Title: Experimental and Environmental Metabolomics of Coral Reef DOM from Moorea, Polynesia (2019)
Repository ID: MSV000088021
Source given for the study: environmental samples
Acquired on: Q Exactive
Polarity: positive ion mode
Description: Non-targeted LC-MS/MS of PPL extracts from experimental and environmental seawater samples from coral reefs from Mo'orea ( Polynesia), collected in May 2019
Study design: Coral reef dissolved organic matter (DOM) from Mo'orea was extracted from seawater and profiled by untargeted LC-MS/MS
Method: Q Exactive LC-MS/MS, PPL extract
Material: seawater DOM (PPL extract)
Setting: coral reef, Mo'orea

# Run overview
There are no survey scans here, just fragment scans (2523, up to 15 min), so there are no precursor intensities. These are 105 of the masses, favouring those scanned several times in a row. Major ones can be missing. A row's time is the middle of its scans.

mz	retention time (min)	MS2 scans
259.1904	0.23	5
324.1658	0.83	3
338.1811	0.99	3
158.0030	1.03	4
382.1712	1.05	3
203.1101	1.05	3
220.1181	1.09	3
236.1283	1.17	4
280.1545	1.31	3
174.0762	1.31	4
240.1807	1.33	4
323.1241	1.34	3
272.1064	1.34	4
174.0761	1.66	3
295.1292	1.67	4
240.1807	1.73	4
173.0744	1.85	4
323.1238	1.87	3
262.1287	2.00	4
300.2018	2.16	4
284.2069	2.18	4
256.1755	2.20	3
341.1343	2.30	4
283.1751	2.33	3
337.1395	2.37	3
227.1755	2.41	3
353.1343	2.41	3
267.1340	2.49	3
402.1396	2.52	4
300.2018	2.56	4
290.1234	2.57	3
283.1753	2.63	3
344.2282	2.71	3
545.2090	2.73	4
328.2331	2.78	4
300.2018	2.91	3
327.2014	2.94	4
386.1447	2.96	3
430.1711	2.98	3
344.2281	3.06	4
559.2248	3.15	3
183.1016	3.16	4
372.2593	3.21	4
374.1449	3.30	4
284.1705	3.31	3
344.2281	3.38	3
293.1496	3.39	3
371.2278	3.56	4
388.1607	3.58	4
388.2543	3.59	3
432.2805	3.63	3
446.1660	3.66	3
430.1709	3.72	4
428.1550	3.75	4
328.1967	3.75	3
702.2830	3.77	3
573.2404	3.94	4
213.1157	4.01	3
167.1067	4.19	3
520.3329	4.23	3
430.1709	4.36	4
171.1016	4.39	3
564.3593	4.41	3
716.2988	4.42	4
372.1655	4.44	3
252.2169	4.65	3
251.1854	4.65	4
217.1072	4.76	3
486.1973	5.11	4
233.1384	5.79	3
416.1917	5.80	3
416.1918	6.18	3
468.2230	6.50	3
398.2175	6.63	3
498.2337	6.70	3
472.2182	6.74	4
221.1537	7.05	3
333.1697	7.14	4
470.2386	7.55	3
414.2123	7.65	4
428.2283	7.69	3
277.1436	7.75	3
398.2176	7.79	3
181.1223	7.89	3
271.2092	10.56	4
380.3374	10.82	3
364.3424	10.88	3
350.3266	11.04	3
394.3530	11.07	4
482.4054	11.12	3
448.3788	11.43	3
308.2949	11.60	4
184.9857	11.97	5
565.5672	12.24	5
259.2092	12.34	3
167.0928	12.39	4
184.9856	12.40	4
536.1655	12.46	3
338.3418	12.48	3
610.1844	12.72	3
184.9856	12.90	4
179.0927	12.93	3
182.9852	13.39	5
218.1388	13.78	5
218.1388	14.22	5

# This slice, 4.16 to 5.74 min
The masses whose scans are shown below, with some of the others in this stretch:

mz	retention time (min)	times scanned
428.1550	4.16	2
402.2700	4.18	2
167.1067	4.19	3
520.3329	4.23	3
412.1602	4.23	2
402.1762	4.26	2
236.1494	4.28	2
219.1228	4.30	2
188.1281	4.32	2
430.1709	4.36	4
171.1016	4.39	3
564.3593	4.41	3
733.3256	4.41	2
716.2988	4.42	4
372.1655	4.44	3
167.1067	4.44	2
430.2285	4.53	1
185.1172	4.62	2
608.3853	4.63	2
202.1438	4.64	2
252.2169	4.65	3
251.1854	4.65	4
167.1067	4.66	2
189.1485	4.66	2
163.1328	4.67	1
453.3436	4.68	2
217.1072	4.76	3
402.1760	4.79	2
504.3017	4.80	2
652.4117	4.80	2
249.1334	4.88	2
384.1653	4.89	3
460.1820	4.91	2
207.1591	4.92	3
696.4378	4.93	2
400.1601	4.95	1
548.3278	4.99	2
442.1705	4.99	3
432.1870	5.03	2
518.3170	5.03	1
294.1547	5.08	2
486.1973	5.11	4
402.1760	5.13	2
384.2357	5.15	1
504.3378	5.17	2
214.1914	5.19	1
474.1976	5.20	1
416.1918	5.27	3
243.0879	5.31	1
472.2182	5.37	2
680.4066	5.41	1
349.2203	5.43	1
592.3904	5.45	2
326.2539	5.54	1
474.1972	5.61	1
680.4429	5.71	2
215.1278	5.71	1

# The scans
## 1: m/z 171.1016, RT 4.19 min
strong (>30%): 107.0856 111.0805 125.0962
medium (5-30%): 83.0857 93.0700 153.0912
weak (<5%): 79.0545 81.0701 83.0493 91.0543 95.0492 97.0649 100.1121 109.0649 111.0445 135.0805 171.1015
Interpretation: Likely formula C9H14O3 ([M+H]+, ion C9H15O3+).
Peaks:
83.0857: C6H11+ (loss of C3H4O3)
93.0700: C7H9+ (loss of C2H6O3)
107.0856: C8H11+ (loss of CH2O2 + H2O)
111.0805: C7H11O+ (loss of C2H4O2)
125.0962: C8H13O+ (loss of CH2O2)
153.0912: C9H13O2+ (loss of H2O)
171.1015: C9H15O3+ (precursor)

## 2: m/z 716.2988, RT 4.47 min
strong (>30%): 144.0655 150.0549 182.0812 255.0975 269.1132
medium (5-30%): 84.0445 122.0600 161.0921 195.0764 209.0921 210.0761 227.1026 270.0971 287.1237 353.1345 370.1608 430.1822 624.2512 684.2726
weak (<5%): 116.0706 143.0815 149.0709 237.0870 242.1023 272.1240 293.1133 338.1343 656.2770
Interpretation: Best ion formula, uncertain: C30H46N5O15+.
Peaks:
84.0445: C4H6NO+
116.0706: C5H10NO2+
122.0600: C7H8NO+
144.0655: C6H10NO3+
150.0549: C8H8NO2+
161.0921: C6H13N2O3+
182.0812: C9H12NO3+
195.0764: C9H11N2O3+
209.0921: C10H13N2O3+
210.0761: C10H12NO4+
227.1026: C10H15N2O4+
237.0870: C11H13N2O4+
255.0975: C11H15N2O5+
269.1132: C12H17N2O5+
270.0971: C12H16NO6+
287.1237: C12H19N2O6+
353.1345: C16H21N2O7+
370.1608: C16H24N3O7+
430.1822: C18H28N3O9+
624.2512: C27H38N5O12+ (loss of C3H8O3)
684.2726: C29H42N5O14+ (loss of CH4O)

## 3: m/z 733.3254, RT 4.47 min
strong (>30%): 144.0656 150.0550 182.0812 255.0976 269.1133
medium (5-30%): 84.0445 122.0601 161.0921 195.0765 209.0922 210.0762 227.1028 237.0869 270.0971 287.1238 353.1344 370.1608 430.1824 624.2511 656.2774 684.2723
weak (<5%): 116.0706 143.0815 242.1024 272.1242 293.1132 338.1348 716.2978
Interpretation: Likely formula C30H45N5O15 ([M+NH4]+, ion C30H49N6O15+).
Peaks:
84.0445: C4H6NO+
116.0706: C5H10NO2+
122.0601: C7H8NO+
144.0656: C6H10NO3+
150.0550: C8H8NO2+
161.0921: C6H13N2O3+
182.0812: C9H12NO3+
195.0765: C9H11N2O3+
209.0922: C10H13N2O3+
210.0762: C10H12NO4+
227.1028: C10H15N2O4+
237.0869: C11H13N2O4+
255.0976: C11H15N2O5+
269.1133: C12H17N2O5+
270.0971: C12H16NO6+
287.1238: C12H19N2O6+
353.1344: C16H21N2O7+
370.1608: C16H24N3O7+
430.1824: C18H28N3O9+
624.2511: C27H38N5O12+
656.2774: C28H42N5O13+ (loss of C2H7NO2)
684.2723: C29H42N5O14+

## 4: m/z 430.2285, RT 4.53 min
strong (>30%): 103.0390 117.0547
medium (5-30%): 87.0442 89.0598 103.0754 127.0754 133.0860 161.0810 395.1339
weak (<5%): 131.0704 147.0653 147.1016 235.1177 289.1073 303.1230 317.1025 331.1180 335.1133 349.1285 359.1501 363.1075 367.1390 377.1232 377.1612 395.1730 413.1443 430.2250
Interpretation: Likely formula C17H32O11 ([M+NH4]+, ion C17H36NO11+). Class: Carboxylic acids and derivatives.
Candidates for C17H32O11 [M+NH4]+, with the chance of each:
0.44 COC(=O)COCCOCCOCCOCCOCCOCCOCC(=O)O
0.56 something else
Peaks:
87.0442: C4H7O2+
89.0598: C4H9O2+
103.0390: C4H7O3+
103.0754: C5H11O2+
117.0547: C5H9O3+
127.0754: C7H11O2+
133.0860: C6H13O3+
147.0653: C6H11O4+
161.0810: C7H13O4+
430.2250: C17H36NO11+ (precursor)

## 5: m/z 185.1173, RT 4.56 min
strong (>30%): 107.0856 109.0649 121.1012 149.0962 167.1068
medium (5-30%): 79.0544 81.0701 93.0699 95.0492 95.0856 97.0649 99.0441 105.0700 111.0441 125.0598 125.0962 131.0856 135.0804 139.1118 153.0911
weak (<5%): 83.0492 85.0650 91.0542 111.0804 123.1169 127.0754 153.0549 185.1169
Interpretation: Level 3: related to the [M+H]+ ion of Loliolide, CC1(C)CC(O)CC2(C)OC(=O)C=C12, with -C (-12.0000 Da). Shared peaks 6, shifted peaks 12. Formula C10H16O3, [M+H]+. The link is tentative.
Peaks:
79.0544: C6H7+ (loss of C4H10O3)
81.0701: C6H9+ (loss of C4H8O3)
83.0492: C5H7O+ (loss of C5H10O2)
91.0542: C7H7+
93.0699: C7H9+ (loss of C3H8O3)
95.0492: C6H7O+ (loss of C4H10O2)
95.0856: C7H11+ (loss of C3H6O3)
97.0649: C6H9O+ (loss of C4H8O2)
99.0441: C5H7O2+ (loss of C5H10O)
105.0700: C8H9+
107.0856: C8H11+ (loss of C2H6O3)
109.0649: C7H9O+ (loss of C3H8O2)
111.0441: C6H7O2+ (loss of C4H10O)
111.0804: C7H11O+ (loss of C3H6O2)
121.1012: C9H13+ (loss of CH2O2 + H2O)
123.1169: C9H15+ (loss of CH2O3)
125.0598: C7H9O2+ (loss of C3H8O)
125.0962: C8H13O+ (loss of C2H4O2)
131.0856: C10H11+ (loss of 3 H2O)
135.0804: C9H11O+
139.1118: C9H15O+ (loss of CH2O2)
149.0962: C10H13O+ (loss of 2 H2O)
167.1068: C10H15O2+ (loss of H2O)
185.1169: C10H17O3+ (precursor)

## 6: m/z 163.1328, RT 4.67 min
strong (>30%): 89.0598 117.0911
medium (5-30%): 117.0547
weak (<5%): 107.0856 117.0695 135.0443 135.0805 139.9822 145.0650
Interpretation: Likely formula C8H18O3 ([M+H]+, ion C8H19O3+).
Candidates for C8H18O3 [M+H]+, with the chance of each:
0.16 Diethylene glycol diethyl ether, CCOCCOCCOCC
0.12 2,2-diethoxy-1-methoxypropane, CCOC(C)(COC)OCC
0.05 1,1,2-triethoxyethane, CCOCC(OCC)OCC
0.03 1,1-diethoxy-3-methoxypropane, CCOC(CCOC)OCC
0.03 1,1-diethoxy-2-methoxypropane, CCOC(OCC)C(C)OC
0.61 something else
Peaks:
89.0598: C4H9O2+ (loss of C4H10O)
117.0911: C6H13O2+ (loss of C2H6O)

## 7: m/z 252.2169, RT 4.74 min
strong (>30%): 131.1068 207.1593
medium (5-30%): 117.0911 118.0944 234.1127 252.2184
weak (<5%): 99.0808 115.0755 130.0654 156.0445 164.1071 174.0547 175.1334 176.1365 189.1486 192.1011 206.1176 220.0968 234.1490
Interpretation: Likely formula C12H26O4 ([M+NH4]+, ion C12H30NO4+).
Peaks:
117.0911: C6H13O2+
131.1068: C7H15O2+
207.1593: C10H23O4+ (loss of C2H7N)
252.2184: C12H30NO4+ (precursor)

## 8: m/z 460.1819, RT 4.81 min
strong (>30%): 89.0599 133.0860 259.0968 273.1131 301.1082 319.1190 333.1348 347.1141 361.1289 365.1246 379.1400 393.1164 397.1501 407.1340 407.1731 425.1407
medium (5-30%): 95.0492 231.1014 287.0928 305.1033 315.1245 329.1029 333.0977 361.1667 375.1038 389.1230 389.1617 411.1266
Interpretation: Likely formula C20H26O11 ([M+NH4]+, ion C20H30NO11+).
Peaks:
89.0599: C4H9O2+
95.0492: C6H7O+
133.0860: C6H13O3+
231.1014: C14H15O3+
301.1082: C17H17O5+
319.1190: C17H19O6+
329.1029: C18H17O6+
333.0977: C17H17O7+
361.1289: C19H21O7+
365.1246: C18H21O8+
379.1400: C19H23O8+
389.1230: C20H21O8+
397.1501: C19H25O9+ (loss of CH5NO2)
407.1340: C20H23O9+ (loss of 2 H2O + NH3)

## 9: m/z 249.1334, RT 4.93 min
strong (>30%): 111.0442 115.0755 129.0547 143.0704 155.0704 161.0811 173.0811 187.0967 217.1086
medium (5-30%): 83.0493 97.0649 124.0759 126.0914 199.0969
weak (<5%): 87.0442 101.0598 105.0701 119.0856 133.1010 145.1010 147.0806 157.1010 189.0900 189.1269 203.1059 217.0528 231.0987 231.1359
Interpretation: Likely formula C11H20O6 ([M+H]+, ion C11H21O6+).
Candidates for C11H20O6 [M+H]+, with the chance of each:
0.13 6-O-[2-(2-hydroxyethoxy)ethyl] 1-O-methyl hexanedioate, COC(=O)CCCCC(=O)OCCOCCO (in silico)
0.04 O=C(O)CCCCCC(=O)OCCOCCO (in silico)
0.83 something else
Peaks:
83.0493: C5H7O+ (loss of C6H14O5)
87.0442: C4H7O2+ (loss of C7H14O4)
97.0649: C6H9O+ (loss of C5H12O5)
101.0598: C5H9O2+ (loss of C6H12O4)
111.0442: C6H7O2+
115.0755: C6H11O2+ (loss of C5H10O4)
129.0547: C6H9O3+ (loss of C5H12O3)
143.0704: C7H11O3+ (loss of C4H10O3)
155.0704: C8H11O3+
161.0811: C7H13O4+ (loss of C4H8O2)
173.0811: C8H13O4+ (loss of C3H8O2)
187.0967: C9H15O4+ (loss of C2H6O2)
199.0969: C10H15O4+

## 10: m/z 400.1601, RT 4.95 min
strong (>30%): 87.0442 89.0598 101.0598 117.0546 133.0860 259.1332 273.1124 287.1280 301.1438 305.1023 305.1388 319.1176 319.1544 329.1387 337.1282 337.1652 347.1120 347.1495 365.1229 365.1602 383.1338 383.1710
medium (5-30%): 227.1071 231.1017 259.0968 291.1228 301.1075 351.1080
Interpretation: Likely formula C18H22O9 ([M+NH4]+, ion C18H26NO9+).
Peaks:
87.0442: C4H7O2+
89.0598: C4H9O2+
101.0598: C5H9O2+
117.0546: C5H9O3+
133.0860: C6H13O3+
227.1071: C15H15O2+
231.1017: C14H15O3+ (loss of C4H11NO6)
259.0968: C15H15O4+
259.1332: C16H19O3+ (loss of C2H7NO6)
273.1124: C16H17O4+
287.1280: C17H19O4+
291.1228: C16H19O5+ (loss of C2H7NO4)
301.1075: C17H17O5+
305.1023: C16H17O6+
305.1388: C17H21O5+ (loss of CH5NO4)
319.1176: C17H19O6+
337.1282: C17H21O7+ (loss of CH5NO2)
347.1120: C18H19O7+ (loss of 2 H2O + NH3)
351.1080: C17H19O8+
365.1229: C18H21O8+ (loss of H2O + NH3)
383.1338: C18H23O9+ (loss of NH3)

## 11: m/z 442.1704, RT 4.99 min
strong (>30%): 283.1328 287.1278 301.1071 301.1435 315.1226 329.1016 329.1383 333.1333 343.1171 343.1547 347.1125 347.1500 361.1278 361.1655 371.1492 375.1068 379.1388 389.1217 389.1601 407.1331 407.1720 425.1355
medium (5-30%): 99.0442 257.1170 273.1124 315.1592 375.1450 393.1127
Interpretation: Likely formula C20H24O10 ([M+NH4]+, ion C20H28NO10+).
Peaks:
99.0442: C5H7O2+
257.1170: C16H17O3+ (loss of C4H11NO7)
273.1124: C16H17O4+ (loss of C4H11NO6)
283.1328: C18H19O3+
287.1278: C17H19O4+ (loss of C3H9NO6)
301.1071: C17H17O5+
301.1435: C18H21O4+ (loss of C2H7NO6)
315.1226: C18H19O5+
315.1592: C19H23O4+ (loss of CH5NO6)
329.1016: C18H17O6+
329.1383: C19H21O5+
333.1333: C18H21O6+ (loss of C2H7NO4)
343.1171: C19H19O6+
347.1125: C18H19O7+
347.1500: C19H23O6+ (loss of CH5NO4)
361.1278: C19H21O7+
375.1068: C19H19O8+
379.1388: C19H23O8+ (loss of CH5NO2)
407.1331: C20H23O9+ (loss of H2O + NH3)

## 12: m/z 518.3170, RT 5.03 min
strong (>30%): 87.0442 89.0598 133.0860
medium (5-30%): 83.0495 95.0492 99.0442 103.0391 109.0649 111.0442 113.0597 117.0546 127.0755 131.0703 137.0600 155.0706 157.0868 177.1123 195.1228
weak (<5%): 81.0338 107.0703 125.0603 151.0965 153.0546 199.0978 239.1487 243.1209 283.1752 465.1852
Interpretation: Likely formula C22H44O12 ([M+NH4]+, ion C22H48NO12+).
Peaks:
83.0495: C5H7O+
87.0442: C4H7O2+
89.0598: C4H9O2+
95.0492: C6H7O+
99.0442: C5H7O2+
103.0391: C4H7O3+
109.0649: C7H9O+
111.0442: C6H7O2+
113.0597: C6H9O2+
117.0546: C5H9O3+
127.0755: C7H11O2+
131.0703: C6H11O3+
133.0860: C6H13O3+
137.0600: C8H9O2+
151.0965: C6H15O4+
155.0706: C8H11O3+
157.0868: C8H13O3+
177.1123: C8H17O4+
195.1228: C8H19O5+
239.1487: C10H23O6+

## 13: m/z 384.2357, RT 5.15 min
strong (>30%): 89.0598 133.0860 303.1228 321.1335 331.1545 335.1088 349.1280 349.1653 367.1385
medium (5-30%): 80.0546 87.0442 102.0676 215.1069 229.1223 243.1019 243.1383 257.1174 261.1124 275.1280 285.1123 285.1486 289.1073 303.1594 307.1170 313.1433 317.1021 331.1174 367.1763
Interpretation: Best ion formula, uncertain: C18H35NNaO6+. This ion alone may not settle the call. Much of the strong signal is not assigned to this ion.

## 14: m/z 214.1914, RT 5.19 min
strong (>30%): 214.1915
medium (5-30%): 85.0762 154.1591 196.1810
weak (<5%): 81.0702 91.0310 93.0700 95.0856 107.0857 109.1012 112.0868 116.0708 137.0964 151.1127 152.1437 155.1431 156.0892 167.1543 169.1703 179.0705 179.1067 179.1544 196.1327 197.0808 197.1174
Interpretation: Likely formula C11H23N3O ([M+H]+, ion C11H24N3O+).
Peaks:
81.0702: C6H9+ (loss of C5H15N3O)
85.0762: C4H9N2+ (loss of C7H15NO)
95.0856: C7H11+ (loss of C4H13N3O)
107.0857: C8H11+
109.1012: C8H13+ (loss of C3H11N3O)
112.0868: C5H10N3+ (loss of C6H14O)
152.1437: C10H18N+ (loss of CH6N2O)
154.1591: C10H20N+ (loss of CH4N2O)
155.1431: C10H19O+ (loss of CH5N3)
167.1543: C10H19N2+ (loss of CH5NO)
169.1703: C10H21N2+ (loss of CH3NO)
179.1544: C11H19N2+ (loss of H2O + NH3)
196.1810: C11H22N3+ (loss of H2O)
214.1915: C11H24N3O+ (precursor)

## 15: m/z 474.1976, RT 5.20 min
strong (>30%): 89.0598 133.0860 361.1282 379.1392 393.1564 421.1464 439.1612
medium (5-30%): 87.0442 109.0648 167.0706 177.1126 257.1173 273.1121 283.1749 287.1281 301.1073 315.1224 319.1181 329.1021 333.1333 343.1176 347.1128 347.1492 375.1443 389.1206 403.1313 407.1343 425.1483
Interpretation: Likely formula C21H28O11 ([M+NH4]+, ion C21H32NO11+).
Peaks:
87.0442: C4H7O2+
89.0598: C4H9O2+
109.0648: C7H9O+
133.0860: C6H13O3+
167.0706: C9H11O3+
177.1126: C8H17O4+
257.1173: C16H17O3+
283.1749: C12H27O7+ (loss of C9H5NO4)
315.1224: C18H19O5+
329.1021: C18H17O6+
333.1333: C18H21O6+
343.1176: C19H19O6+
347.1128: C18H19O7+
347.1492: C19H23O6+
361.1282: C19H21O7+
375.1443: C20H23O7+
379.1392: C19H23O8+
407.1343: C20H23O9+
439.1612: C21H27O10+ (loss of H2O + NH3)

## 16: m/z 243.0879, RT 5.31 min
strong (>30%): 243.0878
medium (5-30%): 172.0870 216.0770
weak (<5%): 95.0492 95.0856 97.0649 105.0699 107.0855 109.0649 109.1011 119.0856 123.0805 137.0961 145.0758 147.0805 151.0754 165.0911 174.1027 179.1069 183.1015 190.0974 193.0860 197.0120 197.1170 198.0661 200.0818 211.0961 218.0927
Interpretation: Best structure, with high confidence: lumichrome, Cc1cc2nc3[nH]c(=O)[nH]c(=O)c3nc2cc1C (C12H10N4O2, [M+H]+). Class: Pteridines and derivatives.
Candidates for C12H10N4O2 [M+H]+, with the chance of each:
0.90 lumichrome, Cc1cc2nc3[nH]c(=O)[nH]c(=O)c3nc2cc1C
0.10 something else
Peaks:
95.0492: C6H7O+ (loss of C6H4N4O)
105.0699: C8H9+ (loss of C4H2N4O2)
119.0856: C9H11+ (loss of C3N4O2)
147.0805: C10H11O+ (loss of C2N4O)
172.0870: C10H10N3+ (loss of C2HNO2)
198.0661: C11H8N3O+ (loss of CH3NO)
200.0818: C11H10N3O+ (loss of HNCO)
216.0770: C11H10N3O2+ (loss of HCN)
243.0878: C12H11N4O2+ (precursor)

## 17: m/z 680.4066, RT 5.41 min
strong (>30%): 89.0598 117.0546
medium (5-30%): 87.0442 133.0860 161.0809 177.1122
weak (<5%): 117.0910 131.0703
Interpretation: [M+NH4]+ of C29H58O16; best candidate, uncertain: COC(=O)COCCOCCOCCOCCOCCOCCOCCOCCOCCOCCOCCOCCOCCO. Class: Carboxylic acids and derivatives.
Candidates for C29H58O16 [M+NH4]+, with the chance of each:
0.69 COC(=O)COCCOCCOCCOCCOCCOCCOCCOCCOCCOCCOCCOCCOCCO
0.03 O=C(O)CCOCCOCCOCCOCCOCCOCCOCCOCCOCCOCCOCCOCCOCCO
0.28 something else
Peaks:
87.0442: C4H7O2+
89.0598: C4H9O2+
117.0546: C5H9O3+
133.0860: C6H13O3+
161.0809: C7H13O4+
177.1122: C8H17O4+

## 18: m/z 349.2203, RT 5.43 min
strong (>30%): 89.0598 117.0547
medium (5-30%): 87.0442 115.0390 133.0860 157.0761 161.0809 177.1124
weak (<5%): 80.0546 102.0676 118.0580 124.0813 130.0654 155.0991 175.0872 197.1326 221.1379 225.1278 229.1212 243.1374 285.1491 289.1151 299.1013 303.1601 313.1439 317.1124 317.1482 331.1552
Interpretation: By mass alone: 161.0809 C7H13O4+, 133.0860 C6H13O3+, 117.0547 C5H9O3+, 115.0390 C5H7O3+, 89.0598 C4H9O2+, 87.0442 C4H7O2+. Commonly read as 133.0860 (polyethylene glycol unit), 89.0598 (polyethylene glycol unit), though other structures fit.

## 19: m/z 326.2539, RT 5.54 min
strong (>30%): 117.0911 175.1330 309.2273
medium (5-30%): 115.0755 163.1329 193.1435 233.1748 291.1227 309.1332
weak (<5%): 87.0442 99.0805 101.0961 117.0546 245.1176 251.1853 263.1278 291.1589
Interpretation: Likely formula C15H32O6 ([M+NH4]+, ion C15H36NO6+).
Peaks:
115.0755: C6H11O2+
117.0911: C6H13O2+
163.1329: C8H19O3+ (loss of C7H17NO3)
175.1330: C9H19O3+
193.1435: C9H21O4+ (loss of C6H15NO2)
233.1748: C12H25O4+
309.2273: C15H33O6+ (loss of NH3)

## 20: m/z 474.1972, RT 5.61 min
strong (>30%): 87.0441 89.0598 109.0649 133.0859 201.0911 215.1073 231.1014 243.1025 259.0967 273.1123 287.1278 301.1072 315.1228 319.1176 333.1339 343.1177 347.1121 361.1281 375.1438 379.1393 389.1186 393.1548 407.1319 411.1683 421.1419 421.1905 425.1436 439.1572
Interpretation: Likely formula C21H28O11 ([M+NH4]+, ion C21H32NO11+).
Peaks:
87.0441: C4H7O2+
89.0598: C4H9O2+
109.0649: C7H9O+
133.0859: C6H13O3+
201.0911: C13H13O2+
215.1073: C14H15O2+
231.1014: C14H15O3+
243.1025: C15H15O3+
259.0967: C15H15O4+
315.1228: C18H19O5+
333.1339: C18H21O6+
343.1177: C19H19O6+
347.1121: C18H19O7+
361.1281: C19H21O7+
375.1438: C20H23O7+
379.1393: C19H23O8+
393.1548: C20H25O8+
425.1436: C20H25O10+

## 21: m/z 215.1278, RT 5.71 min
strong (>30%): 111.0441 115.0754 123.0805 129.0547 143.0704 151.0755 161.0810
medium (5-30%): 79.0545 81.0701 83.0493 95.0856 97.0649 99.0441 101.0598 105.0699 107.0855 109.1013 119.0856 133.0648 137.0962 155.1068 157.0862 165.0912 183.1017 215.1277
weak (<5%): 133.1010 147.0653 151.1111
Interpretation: Composition C11H19O4+; not identified further.
Peaks:
79.0545: C6H7+ (loss of C5H12O4)
81.0701: C6H9+ (loss of C5H10O4)
83.0493: C5H7O+ (loss of C6H12O3)
95.0856: C7H11+ (loss of C4H8O4)
97.0649: C6H9O+ (loss of C5H10O3)
99.0441: C5H7O2+ (loss of C6H12O2)
101.0598: C5H9O2+ (loss of C6H10O2)
105.0699: C8H9+
107.0855: C8H11+ (loss of C3H8O4)
109.1013: C8H13+ (loss of C3H6O4)
111.0441: C6H7O2+ (loss of C5H12O2)
115.0754: C6H11O2+ (loss of C5H8O2)
119.0856: C9H11+
123.0805: C8H11O+ (loss of C3H8O3)
129.0547: C6H9O3+ (loss of C5H10O)
133.0648: C9H9O+
137.0962: C9H13O+ (loss of C2H6O3)
143.0704: C7H11O3+ (loss of C4H8O)
147.0653: C6H11O4+ (loss of C5H8)
151.0755: C9H11O2+
151.1111: C10H15O+ (loss of CH2O2 + H2O)
155.1068: C9H15O2+ (loss of C2H4O2)
157.0862: C8H13O3+ (loss of C3H6O)
161.0810: C7H13O4+ (loss of C4H6)
165.0912: C10H13O2+
183.1017: C10H15O3+ (loss of CH4O)
215.1277: C11H19O4+ (precursor)

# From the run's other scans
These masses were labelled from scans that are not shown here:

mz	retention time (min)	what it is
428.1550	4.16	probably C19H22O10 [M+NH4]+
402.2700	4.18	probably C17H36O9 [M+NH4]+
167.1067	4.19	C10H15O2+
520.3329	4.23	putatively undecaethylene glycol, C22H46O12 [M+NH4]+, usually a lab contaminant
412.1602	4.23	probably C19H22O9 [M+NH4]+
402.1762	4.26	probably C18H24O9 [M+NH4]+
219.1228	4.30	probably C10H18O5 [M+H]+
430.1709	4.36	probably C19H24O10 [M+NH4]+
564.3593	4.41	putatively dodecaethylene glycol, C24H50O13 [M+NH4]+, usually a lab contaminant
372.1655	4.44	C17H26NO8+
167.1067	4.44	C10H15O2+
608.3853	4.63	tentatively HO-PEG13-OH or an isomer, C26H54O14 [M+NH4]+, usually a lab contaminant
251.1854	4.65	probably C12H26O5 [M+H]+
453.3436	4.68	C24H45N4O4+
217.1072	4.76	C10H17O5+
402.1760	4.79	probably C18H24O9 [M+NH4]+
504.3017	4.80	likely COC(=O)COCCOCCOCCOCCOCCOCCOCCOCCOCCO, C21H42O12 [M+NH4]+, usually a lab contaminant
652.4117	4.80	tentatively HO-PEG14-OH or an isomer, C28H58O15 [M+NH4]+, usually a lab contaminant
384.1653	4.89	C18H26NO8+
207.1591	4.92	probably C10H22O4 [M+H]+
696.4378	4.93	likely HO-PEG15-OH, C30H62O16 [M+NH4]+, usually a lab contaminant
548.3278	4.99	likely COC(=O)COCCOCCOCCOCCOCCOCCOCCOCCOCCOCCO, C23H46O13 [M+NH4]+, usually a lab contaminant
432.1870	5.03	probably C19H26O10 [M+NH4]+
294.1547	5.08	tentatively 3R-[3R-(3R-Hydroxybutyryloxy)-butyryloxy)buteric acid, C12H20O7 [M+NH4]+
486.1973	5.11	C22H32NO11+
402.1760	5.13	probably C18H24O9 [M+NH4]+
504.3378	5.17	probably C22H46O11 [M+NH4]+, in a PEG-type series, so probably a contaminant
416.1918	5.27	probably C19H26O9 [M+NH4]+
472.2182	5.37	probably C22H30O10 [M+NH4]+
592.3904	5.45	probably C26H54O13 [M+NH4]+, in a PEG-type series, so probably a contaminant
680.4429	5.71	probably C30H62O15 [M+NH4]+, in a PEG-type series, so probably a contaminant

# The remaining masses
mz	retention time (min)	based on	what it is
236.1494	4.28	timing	probably [M+NH4]+ of the molecule that gives 219.1228 (C10H18O5)
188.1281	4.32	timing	probably [M+NH4]+ of the molecule that gives 171.1016 (C9H14O3)
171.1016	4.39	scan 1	probably C9H14O3 [M+H]+
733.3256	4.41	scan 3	probably C30H45N5O15 [M+NH4]+
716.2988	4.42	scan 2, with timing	probably [M+H]+ of the molecule that gives 733.3256 (C30H45N5O15)
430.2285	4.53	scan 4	probably C17H32O11 [M+NH4]+
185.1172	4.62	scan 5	probably C10H16O3 [M+H]+
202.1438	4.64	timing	probably [M+NH4]+ of the molecule that gives 185.1172 (C10H16O3)
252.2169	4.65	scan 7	probably C12H26O4 [M+NH4]+
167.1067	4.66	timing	probably [M+H-H2O]+ of the molecule that gives 185.1172 (C10H16O3)
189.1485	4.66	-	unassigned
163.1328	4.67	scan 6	probably C8H18O3 [M+H]+
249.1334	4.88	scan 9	probably C11H20O6 [M+H]+
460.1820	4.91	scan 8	probably C20H26O11 [M+NH4]+
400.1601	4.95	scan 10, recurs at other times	probably C18H22O9 [M+NH4]+ (perhaps background, or a peak's tail)
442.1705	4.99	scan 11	probably C20H24O10 [M+NH4]+
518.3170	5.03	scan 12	probably C22H44O12 [M+NH4]+
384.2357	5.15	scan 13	tentatively C18H35NNaO6+ (the spectrum may be mixed)
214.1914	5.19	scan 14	probably C11H23N3O [M+H]+
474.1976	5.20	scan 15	probably C21H28O11 [M+NH4]+
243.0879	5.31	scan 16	lumichrome, C12H10N4O2 [M+H]+
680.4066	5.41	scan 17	tentatively COC(=O)COCCOCCOCCOCCOCCOCCOCCOCCOCCOCCOCCOCCOCCO, C29H58O16 [M+NH4]+, usually a lab contaminant
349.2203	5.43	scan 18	unassigned
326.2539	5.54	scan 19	probably C15H32O6 [M+NH4]+
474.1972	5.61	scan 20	probably C21H28O11 [M+NH4]+
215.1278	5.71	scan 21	C11H19O4+

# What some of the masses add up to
- At 4.30 min, 2 masses probably come from one molecule, C10H18O5: 219.1228 [M+H]+ and 236.1494 [M+NH4]+.
- At 4.39 min, 2 masses probably come from one molecule, C9H14O3: 171.1016 [M+H]+ and 188.1281 [M+NH4]+.
- At 4.41 min, 2 masses probably come from one molecule, C30H45N5O15: 733.3256 [M+NH4]+ and 716.2988 [M+H]+.
- At 4.62 min, 3 masses probably come from one molecule, C10H16O3: 185.1172 [M+H]+, 202.1438 [M+NH4]+ and 167.1067 [M+H-H2O]+.